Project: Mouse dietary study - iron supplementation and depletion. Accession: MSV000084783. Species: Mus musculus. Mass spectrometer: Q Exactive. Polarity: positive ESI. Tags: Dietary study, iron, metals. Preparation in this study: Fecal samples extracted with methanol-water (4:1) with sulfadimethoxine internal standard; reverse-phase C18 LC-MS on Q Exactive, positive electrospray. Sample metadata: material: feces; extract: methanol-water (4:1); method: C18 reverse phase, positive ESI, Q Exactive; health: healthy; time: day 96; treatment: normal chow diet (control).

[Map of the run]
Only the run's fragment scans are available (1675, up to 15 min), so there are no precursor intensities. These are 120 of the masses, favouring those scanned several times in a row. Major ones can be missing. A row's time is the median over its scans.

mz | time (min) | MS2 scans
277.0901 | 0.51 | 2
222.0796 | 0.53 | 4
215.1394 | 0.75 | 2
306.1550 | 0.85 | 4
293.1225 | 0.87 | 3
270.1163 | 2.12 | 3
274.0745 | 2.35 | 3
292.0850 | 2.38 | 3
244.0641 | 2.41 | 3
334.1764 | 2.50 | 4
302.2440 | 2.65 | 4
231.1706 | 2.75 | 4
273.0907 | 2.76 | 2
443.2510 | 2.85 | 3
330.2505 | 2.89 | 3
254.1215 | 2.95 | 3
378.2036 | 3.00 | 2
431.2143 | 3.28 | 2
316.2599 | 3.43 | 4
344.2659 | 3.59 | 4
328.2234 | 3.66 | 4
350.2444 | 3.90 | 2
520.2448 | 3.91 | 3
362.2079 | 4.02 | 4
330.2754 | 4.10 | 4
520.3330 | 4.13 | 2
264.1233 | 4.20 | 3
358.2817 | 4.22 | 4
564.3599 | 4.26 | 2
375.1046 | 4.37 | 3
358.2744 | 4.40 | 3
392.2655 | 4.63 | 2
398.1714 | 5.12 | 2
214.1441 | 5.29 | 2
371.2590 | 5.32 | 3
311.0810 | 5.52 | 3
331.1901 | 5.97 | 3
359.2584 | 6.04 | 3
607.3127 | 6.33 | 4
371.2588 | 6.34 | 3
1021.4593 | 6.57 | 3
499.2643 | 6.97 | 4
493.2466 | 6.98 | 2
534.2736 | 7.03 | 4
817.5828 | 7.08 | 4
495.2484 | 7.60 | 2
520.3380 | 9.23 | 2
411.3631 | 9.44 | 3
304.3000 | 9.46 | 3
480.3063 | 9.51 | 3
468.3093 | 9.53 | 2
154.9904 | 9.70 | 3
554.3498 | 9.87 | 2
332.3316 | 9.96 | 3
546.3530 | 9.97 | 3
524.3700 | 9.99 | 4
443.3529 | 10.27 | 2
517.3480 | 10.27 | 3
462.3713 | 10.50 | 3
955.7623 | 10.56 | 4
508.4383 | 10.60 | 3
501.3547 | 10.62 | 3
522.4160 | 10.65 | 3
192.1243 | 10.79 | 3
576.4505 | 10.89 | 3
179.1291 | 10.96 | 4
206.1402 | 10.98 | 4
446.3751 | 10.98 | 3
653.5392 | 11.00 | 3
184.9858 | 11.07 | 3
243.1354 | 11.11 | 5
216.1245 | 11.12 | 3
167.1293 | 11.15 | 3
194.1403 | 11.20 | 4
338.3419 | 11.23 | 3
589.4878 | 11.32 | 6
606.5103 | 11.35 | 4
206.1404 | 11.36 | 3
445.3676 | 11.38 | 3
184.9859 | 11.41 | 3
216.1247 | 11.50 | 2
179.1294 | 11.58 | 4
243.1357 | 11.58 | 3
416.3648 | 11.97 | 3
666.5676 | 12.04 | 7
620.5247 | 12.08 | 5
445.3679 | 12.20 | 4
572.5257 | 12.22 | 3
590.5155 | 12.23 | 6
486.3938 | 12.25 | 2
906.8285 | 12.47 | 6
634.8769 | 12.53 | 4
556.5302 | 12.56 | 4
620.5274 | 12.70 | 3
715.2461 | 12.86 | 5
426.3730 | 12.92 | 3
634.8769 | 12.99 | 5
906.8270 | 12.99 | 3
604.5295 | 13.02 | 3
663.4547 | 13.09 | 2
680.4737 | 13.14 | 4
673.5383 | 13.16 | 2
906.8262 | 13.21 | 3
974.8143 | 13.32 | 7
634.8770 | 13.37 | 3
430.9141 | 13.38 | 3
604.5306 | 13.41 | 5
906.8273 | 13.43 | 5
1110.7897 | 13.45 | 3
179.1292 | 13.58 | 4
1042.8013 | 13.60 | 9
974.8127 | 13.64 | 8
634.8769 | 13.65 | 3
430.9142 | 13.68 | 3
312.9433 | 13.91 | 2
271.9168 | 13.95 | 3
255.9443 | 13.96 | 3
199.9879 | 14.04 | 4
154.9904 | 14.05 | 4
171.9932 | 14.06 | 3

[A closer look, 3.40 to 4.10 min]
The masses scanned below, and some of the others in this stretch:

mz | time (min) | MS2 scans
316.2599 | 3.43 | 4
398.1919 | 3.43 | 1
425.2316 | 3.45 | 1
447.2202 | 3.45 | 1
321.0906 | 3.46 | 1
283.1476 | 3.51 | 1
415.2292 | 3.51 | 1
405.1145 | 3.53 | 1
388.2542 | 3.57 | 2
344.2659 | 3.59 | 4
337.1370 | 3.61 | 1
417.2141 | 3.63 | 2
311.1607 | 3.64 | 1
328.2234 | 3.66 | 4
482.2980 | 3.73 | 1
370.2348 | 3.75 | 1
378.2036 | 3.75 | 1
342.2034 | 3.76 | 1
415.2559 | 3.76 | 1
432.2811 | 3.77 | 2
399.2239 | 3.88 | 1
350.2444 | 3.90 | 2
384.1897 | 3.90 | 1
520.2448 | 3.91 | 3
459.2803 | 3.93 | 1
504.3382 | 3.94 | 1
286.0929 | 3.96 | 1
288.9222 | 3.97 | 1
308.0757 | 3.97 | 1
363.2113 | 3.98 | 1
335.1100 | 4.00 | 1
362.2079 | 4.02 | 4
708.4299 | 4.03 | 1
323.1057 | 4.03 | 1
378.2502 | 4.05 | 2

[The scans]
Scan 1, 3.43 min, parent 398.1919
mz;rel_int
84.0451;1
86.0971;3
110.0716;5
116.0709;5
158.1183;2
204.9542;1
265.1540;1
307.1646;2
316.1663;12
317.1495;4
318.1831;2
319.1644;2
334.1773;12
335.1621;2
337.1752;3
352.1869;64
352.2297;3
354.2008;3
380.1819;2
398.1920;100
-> Tentative composition C18H28N3O7+.
Fragment ions: 110.0716 C5H8N3+; 116.0709 C5H10NO2+; 316.1663 C17H22N3O3+; 317.1495 C17H21N2O4+; 334.1773 C17H24N3O4+; 352.1869 C17H26N3O5+; 398.1920 precursor

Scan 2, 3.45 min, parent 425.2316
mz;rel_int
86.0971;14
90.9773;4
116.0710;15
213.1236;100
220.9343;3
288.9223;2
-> By mass alone: 116.0710 C5H10NO2+, 86.0971 C5H12N+. Formula candidates: C18H37N2O7S+, score 0.12. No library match.

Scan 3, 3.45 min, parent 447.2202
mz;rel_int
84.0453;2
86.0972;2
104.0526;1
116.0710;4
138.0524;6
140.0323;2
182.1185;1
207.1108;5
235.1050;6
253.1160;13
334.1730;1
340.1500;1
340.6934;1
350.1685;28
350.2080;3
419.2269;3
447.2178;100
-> By mass alone: 116.0710 C5H10NO2+, 86.0972 C5H12N+, 84.0453 C4H6NO+. No formula scored well. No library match.

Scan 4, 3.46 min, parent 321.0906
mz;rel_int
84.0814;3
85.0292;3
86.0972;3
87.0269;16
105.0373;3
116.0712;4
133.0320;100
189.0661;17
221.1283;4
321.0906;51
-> Formula candidates: C15H17N2O4S+, score 0.88. Top candidate: [M+H]+ of C15H16N2O4S. Under C15H17N2O4S+: fragment formulas: 189.0661 C10H9N2O2+, 133.0320 C5H9O2S+, 87.0269 C4H7S+. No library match.

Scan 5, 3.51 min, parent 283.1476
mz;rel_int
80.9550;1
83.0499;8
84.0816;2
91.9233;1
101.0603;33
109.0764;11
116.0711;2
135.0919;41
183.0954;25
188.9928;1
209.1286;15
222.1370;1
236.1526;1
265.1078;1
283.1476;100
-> Formula candidates: C14H23N2O2S+, score 0.80. Top candidate: [M+H]+ of C14H22N2O2S. Under C14H23N2O2S+: peaks explained: 209.1286 C11H17N2O2+, 183.0954 C9H15N2S+, 135.0919 C8H11N2+, 109.0764 C6H9N2+, 101.0603 C5H9O2+, 84.0816 C5H10N+, 83.0499 C5H7O+. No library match.

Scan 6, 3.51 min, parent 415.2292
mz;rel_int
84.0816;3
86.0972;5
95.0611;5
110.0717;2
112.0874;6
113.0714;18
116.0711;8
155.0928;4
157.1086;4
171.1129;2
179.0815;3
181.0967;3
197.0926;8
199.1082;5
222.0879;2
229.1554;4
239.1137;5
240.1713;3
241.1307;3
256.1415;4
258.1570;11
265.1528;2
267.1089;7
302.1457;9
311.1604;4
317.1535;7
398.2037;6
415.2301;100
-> Neutral losses: NH3 to 398.2037. By mass alone: 157.1086 C6H13N4O+, 155.0928 C6H11N4O+, 116.0711 C5H10NO2+, 113.0714 C5H9N2O+, 112.0874 C5H10N3+, 110.0717 C5H8N3+, 95.0611 C5H7N2+, 86.0972 C5H12N+, 84.0816 C5H10N+. Commonly read as 86.0972 (leucine or isoleucine immonium), though other structures fit. Formula candidates: C17H31N6O6+, score 0.21. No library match.

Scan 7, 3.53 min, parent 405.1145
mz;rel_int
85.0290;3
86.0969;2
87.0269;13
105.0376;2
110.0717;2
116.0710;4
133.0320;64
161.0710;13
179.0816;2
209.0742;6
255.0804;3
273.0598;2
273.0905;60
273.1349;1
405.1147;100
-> By mass alone: 116.0710 C5H10NO2+. Formula candidates: C18H22N4O3PS+, score 0.63; C19H22ClN4O2S+, score 0.18. Top candidate: [M+H]+ of C18H21N4O3PS. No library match.

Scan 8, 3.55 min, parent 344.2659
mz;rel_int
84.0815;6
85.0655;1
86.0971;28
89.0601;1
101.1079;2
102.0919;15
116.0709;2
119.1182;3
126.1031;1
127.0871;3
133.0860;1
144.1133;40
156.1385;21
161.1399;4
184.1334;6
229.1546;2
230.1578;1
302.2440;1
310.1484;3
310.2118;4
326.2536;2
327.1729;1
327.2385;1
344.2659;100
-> Ion C16H34N5O3+, likely [M+H]+ of C16H33N5O3; structure open. Class: Carboxylic acids and derivatives. This scan alone may not settle the call.
Fragment ions: 84.0815 C5H10N+; 86.0971 C5H12N+; 102.0919 C5H12NO+; 116.0709 C5H10NO2+; 119.1182 C5H15N2O+; 127.0871 C6H11N2O+; 144.1133 C6H14N3O+; 156.1385 C9H18NO+; 161.1399 C6H17N4O+; 184.1334 C10H18NO2+; 229.1546 C11H21N2O3+; 344.2659 precursor
Possible structures for C16H33N5O3 [M+H]+ (probability): CC(C)CC(=O)NC(C(=O)NC(CO)CCCNC(=N)N)C(C)C (in silico): 9%; CCCC(=O)NC(CC(C)C)C(=O)NC(CO)CCCNC(=N)N (in silico): 3%; not listed: 88%

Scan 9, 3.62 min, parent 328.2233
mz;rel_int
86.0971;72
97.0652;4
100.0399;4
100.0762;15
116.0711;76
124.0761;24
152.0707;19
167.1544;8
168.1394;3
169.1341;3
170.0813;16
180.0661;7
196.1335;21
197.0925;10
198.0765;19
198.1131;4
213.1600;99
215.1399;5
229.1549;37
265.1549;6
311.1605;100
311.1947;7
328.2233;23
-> Ion C16H30N3O4+, likely [M+H]+ of C16H29N3O4; structure open. Class: Carboxylic acids and derivatives.
Fragment ions: 86.0971 C5H12N+; 97.0652 C6H9O+; 100.0762 C5H10NO+; 116.0711 C5H10NO2+; 124.0761 C7H10NO+; 152.0707 C8H10NO2+; 167.1544 C10H19N2+; 170.0813 C8H12NO3+; 180.0661 C9H10NO3+; 196.1335 C11H18NO2+; 197.0925 C9H13N2O3+; 198.0765 C9H12NO4+; 213.1600 C11H21N2O2+; 215.1399 C10H19N2O3+; 229.1549 C11H21N2O3+; 265.1549 C14H21N2O3+; 328.2233 precursor
Possible structures for C16H29N3O4 [M+H]+ (probability): Val-Leu-Pro, CC(C)CC(NC(=O)C(N)C(C)C)C(=O)N1CCCC1C(=O)O: 15%; Val-Ile-Pro, CCC(C)C(NC(=O)C(N)C(C)C)C(=O)N1CCCC1C(=O)O: 10%; Ile-Val-Pro, CCC(C)C(N)C(=O)NC(C(=O)N1CCCC1C(=O)O)C(C)C: 5%; Leu-Val-Pro, CC(C)CC(N)C(=O)NC(C(=O)N1CCCC1C(=O)O)C(C)C: 5%; not listed: 65%

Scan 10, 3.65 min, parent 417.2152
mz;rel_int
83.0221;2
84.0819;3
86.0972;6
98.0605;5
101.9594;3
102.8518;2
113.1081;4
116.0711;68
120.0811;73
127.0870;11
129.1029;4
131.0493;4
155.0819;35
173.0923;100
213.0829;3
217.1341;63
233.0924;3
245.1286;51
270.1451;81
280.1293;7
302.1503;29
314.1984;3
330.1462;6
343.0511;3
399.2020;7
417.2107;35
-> Likely NC(Cc1ccccc1)C(=O)N1CCCC1C(=O)NCC(=O)N1CCCC1C(=O)O or a close isomer (C21H28N4O5, [M+H]+). Class: Polypeptides.
Fragment ions: 86.0972 C5H12N+; 98.0605 C5H8NO+; 113.1081 C6H13N2+; 116.0711 C5H10NO2+; 120.0811 C8H10N+; 127.0870 C6H11N2O+; 131.0493 C9H7O+; 155.0819 C7H11N2O2+; 173.0923 C7H13N2O3+; 217.1341 C13H17N2O+; 245.1286 C14H17N2O2+; 270.1451 C12H20N3O4+; 280.1293 C13H18N3O4+; 302.1503 C16H20N3O3+; 330.1462 C17H20N3O4+; 417.2107 precursor

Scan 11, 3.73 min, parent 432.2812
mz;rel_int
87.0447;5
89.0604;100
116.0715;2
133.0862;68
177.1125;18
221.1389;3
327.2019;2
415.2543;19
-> [M+NH4]+ of C18H38O10, probably Nonaethylene glycol, OCCOCCOCCOCCOCCOCCOCCOCCOCCO. Class: Organooxygen compounds.
Fragment ions: 87.0447 C4H7O2+; 89.0604 C4H9O2+ from *CCOCCO; 133.0862 C6H13O3+ from *CCOCCOCCO; 177.1125 C8H17O4+ from *CCOCCOCCOCCO; 415.2543 C18H39O10+
Possible structures for C18H38O10 [M+NH4]+ (probability): Nonaethylene glycol, OCCOCCOCCOCCOCCOCCOCCOCCOCCO: 88%; not listed: 12%

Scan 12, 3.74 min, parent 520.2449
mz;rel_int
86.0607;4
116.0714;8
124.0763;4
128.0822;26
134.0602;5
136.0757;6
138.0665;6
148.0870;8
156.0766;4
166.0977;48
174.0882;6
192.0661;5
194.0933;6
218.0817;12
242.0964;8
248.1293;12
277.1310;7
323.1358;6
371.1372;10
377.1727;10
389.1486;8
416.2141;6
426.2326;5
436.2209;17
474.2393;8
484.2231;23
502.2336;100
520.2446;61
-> By mass alone: 166.0977 C8H12N3O+, 148.0870 C8H10N3+, 138.0665 C6H8N3O+, 128.0822 C5H10N3O+, 116.0714 C5H10NO2+. No formula scored well. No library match.

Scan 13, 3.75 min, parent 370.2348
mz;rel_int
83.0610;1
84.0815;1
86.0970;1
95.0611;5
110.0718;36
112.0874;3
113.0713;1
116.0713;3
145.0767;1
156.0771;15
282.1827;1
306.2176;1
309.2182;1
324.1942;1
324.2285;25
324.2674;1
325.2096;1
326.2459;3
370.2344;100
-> Tentative composition C18H32N3O5+. Class: Carboxylic acids and derivatives.
Fragment ions: 95.0611 C5H7N2+; 110.0718 C5H8N3+; 112.0874 C5H10N3+; 116.0713 C5H10NO2+; 156.0771 C6H10N3O2+; 324.2285 C17H30N3O3+; 326.2459 C17H32N3O3+; 370.2344 precursor

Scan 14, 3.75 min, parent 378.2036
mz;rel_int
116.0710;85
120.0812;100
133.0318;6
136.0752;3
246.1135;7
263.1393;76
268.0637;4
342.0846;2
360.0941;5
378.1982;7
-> Tentative composition C19H28N3O5+. Class: Carboxylic acids and derivatives.
Fragment ions: 116.0710 C5H10NO2+; 120.0812 C8H10N+; 246.1135 C14H16NO3+; 263.1393 C14H19N2O3+

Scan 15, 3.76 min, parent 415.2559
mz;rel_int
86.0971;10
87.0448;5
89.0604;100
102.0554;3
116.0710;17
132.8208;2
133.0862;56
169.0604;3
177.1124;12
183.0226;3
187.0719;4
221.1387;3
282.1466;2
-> Elutes with scan 11, and the two masses fit one molecule, C18H38O10, as [M+NH4]+ there and [M+H]+ here. [M+H]+ of C18H38O10, probably Nonaethylene glycol, OCCOCCOCCOCCOCCOCCOCCOCCOCCO.
Fragment ions: 87.0448 C4H7O2+; 89.0604 C4H9O2+ from *CCOCCO; 133.0862 C6H13O3+ from *CCOCCOCCO; 177.1124 C8H17O4+ from *CCOCCOCCOCCO
Possible structures for C18H38O10 [M+H]+ (probability): Nonaethylene glycol, OCCOCCOCCOCCOCCOCCOCCOCCOCCO: 73%; not listed: 27%

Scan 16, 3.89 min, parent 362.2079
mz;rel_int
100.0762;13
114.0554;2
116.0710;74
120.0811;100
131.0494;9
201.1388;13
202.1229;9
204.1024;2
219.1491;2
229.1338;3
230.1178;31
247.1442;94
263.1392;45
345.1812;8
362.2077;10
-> Tentatively Val-Phe-Pro, CC(C)C(N)C(=O)NC(Cc1ccccc1)C(=O)N1CCCC1C(=O)O or a related isomer (C19H27N3O4, [M+H]+). Class: Carboxylic acids and derivatives.
Fragment ions: 100.0762 C5H10NO+; 116.0710 C5H10NO2+; 120.0811 C8H10N+; 131.0494 C9H7O+; 201.1388 C13H17N2+; 202.1229 C13H16NO+; 230.1178 C14H16NO2+; 247.1442 C14H19N2O2+; 263.1392 C14H19N2O3+; 345.1812 C19H25N2O4+; 362.2077 precursor

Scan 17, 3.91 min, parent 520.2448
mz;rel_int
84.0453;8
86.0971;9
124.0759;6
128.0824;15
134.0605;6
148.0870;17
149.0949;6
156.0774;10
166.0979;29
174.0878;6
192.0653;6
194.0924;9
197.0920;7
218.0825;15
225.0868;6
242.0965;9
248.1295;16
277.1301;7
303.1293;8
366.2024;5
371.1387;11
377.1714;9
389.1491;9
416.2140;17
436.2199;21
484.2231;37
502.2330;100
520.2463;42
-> By mass alone: 174.0878 C6H12N3O3+, 166.0979 C8H12N3O+, 156.0774 C6H10N3O2+, 148.0870 C8H10N3+, 128.0824 C5H10N3O+, 124.0759 C7H10NO+, 86.0971 C5H12N+, 84.0453 C4H6NO+. No formula scored well. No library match.

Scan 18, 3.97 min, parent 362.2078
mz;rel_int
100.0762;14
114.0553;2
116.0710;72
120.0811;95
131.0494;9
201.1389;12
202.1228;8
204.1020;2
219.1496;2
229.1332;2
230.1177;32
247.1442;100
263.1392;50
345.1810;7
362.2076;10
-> Tentatively Val-Phe-Pro, CC(C)C(N)C(=O)NC(Cc1ccccc1)C(=O)N1CCCC1C(=O)O or a related isomer (C19H27N3O4, [M+H]+). Class: Carboxylic acids and derivatives.
Fragment ions: 100.0762 C5H10NO+; 116.0710 C5H10NO2+; 120.0811 C8H10N+; 131.0494 C9H7O+; 201.1389 C13H17N2+; 202.1228 C13H16NO+; 230.1177 C14H16NO2+; 247.1442 C14H19N2O2+; 263.1392 C14H19N2O3+; 345.1810 C19H25N2O4+; 362.2076 precursor

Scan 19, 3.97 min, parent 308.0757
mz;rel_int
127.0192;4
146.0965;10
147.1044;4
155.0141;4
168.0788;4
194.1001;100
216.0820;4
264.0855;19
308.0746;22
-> Ion C13H19NNaO2S2+, likely [M+Na]+ of C13H19NO2S2; structure open. Class: Carboxylic acids and derivatives.
Fragment ions: 146.0965 C10H12N+; 194.1001 C11H16NS+; 264.0855 C12H19NNaS2+; 308.0746 precursor
Possible structures for C13H19NO2S2 [M+Na]+ (probability): CSCCC(NCc1ccc(SC)cc1)C(=O)O: 18%; not listed: 82%

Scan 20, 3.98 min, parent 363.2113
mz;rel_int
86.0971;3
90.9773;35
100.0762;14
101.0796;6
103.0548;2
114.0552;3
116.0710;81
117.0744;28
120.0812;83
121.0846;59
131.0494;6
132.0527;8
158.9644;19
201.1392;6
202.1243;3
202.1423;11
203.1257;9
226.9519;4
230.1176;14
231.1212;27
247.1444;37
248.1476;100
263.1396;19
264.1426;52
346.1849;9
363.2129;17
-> Composition C19H28N3O4+; not identified further. Class: Carboxylic acids and derivatives. The selected precursor is its M+1 isotope peak.

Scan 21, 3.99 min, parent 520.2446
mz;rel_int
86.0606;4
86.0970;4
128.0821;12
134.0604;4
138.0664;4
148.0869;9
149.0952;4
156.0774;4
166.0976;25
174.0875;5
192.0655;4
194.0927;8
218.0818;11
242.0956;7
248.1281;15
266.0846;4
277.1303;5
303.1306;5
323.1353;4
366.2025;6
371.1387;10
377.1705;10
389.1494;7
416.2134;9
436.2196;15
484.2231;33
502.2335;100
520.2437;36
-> Neutral losses: 2 H2O to 484.2231. By mass alone: 174.0875 C6H12N3O3+, 166.0976 C8H12N3O+, 148.0869 C8H10N3+, 128.0821 C5H10N3O+. No formula scored well. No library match.

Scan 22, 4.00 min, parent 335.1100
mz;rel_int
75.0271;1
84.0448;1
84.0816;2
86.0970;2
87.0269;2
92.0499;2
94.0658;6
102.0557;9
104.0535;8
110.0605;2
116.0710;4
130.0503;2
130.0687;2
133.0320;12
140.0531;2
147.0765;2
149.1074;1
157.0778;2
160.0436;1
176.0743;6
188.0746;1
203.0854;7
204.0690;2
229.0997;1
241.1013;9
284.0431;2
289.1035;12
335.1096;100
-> By mass alone: 149.1074 C9H13N2+, 147.0765 C5H11N2O3+, 130.0503 C5H8NO3+, 116.0710 C5H10NO2+, 110.0605 C6H8NO+, 102.0557 C4H8NO2+, 94.0658 C6H8N+, 92.0499 C6H6N+, 86.0970 C5H12N+, 84.0816 C5H10N+, 84.0448 C4H6NO+. Commonly read as 86.0970 (leucine or isoleucine immonium), though other structures fit. No formula scored well. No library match.

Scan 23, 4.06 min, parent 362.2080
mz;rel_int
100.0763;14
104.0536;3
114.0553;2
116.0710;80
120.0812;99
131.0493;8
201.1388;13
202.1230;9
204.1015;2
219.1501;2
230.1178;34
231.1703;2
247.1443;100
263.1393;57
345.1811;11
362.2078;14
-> Tentatively Val-Phe-Pro, CC(C)C(N)C(=O)NC(Cc1ccccc1)C(=O)N1CCCC1C(=O)O or a related isomer (C19H27N3O4, [M+H]+). Class: Carboxylic acids and derivatives.
Fragment ions: 100.0763 C5H10NO+; 116.0710 C5H10NO2+; 120.0812 C8H10N+; 131.0493 C9H7O+; 201.1388 C13H17N2+; 202.1230 C13H16NO+; 230.1178 C14H16NO2+; 247.1443 C14H19N2O2+; 263.1393 C14H19N2O3+; 345.1811 C19H25N2O4+; 362.2078 precursor

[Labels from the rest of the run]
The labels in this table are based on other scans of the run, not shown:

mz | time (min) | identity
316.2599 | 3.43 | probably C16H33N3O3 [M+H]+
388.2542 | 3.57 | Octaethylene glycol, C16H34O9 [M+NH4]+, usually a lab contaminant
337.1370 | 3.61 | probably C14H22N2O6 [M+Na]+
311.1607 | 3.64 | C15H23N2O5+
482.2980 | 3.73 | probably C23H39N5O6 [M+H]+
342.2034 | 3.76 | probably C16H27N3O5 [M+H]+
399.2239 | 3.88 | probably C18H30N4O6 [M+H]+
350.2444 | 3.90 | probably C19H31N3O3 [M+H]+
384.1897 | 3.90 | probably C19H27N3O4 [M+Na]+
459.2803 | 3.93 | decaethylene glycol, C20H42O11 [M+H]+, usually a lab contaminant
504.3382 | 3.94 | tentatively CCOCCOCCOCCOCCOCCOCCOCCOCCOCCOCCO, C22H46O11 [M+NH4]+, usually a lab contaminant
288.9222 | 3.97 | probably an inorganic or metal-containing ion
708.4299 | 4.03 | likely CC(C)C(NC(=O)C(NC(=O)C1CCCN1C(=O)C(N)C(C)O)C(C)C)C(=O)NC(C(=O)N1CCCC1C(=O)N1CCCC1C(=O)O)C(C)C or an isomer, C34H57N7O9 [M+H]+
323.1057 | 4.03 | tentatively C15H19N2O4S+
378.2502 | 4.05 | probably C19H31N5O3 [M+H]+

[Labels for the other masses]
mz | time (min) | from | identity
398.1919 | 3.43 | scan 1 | tentatively C18H28N3O7+
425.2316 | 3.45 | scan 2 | unknown
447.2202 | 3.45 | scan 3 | unknown
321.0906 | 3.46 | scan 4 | unknown
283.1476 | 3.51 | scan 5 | unknown
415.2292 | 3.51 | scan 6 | unknown
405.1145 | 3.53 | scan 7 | unknown
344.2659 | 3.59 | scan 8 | probably C16H33N5O3 [M+H]+
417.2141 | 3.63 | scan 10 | likely NC(Cc1ccccc1)C(=O)N1CCCC1C(=O)NCC(=O)N1CCCC1C(=O)O or an isomer, C21H28N4O5 [M+H]+
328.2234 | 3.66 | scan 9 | probably C16H29N3O4 [M+H]+
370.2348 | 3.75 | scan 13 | tentatively C18H32N3O5+
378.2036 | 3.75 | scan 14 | tentatively C19H28N3O5+
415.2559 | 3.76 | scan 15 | likely Nonaethylene glycol, C18H38O10 [M+H]+, usually a lab contaminant
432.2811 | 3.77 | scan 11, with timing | probably [M+NH4]+ of the molecule that gives 415.2559 (likely Nonaethylene glycol), usually a lab contaminant
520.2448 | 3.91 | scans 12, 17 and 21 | unknown
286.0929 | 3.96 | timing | probably [M+H]+ of the molecule that gives 308.0757 (C13H19NO2S2)
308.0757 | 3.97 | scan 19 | probably C13H19NO2S2 [M+Na]+
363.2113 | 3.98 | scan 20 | perhaps an isotope peak of C19H28N3O4+
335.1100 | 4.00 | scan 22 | unknown
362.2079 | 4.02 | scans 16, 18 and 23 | tentatively Val-Phe-Pro or an isomer, C19H27N3O4 [M+H]+

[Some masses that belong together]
- At 3.76 min, 2 masses probably come from one molecule, likely Nonaethylene glycol (C18H38O10), usually a lab contaminant: 415.2559 [M+H]+ and 432.2811 [M+NH4]+.
- At 3.97 min, 2 masses probably come from one molecule, C13H19NO2S2: 308.0757 [M+Na]+ and 286.0929 [M+H]+.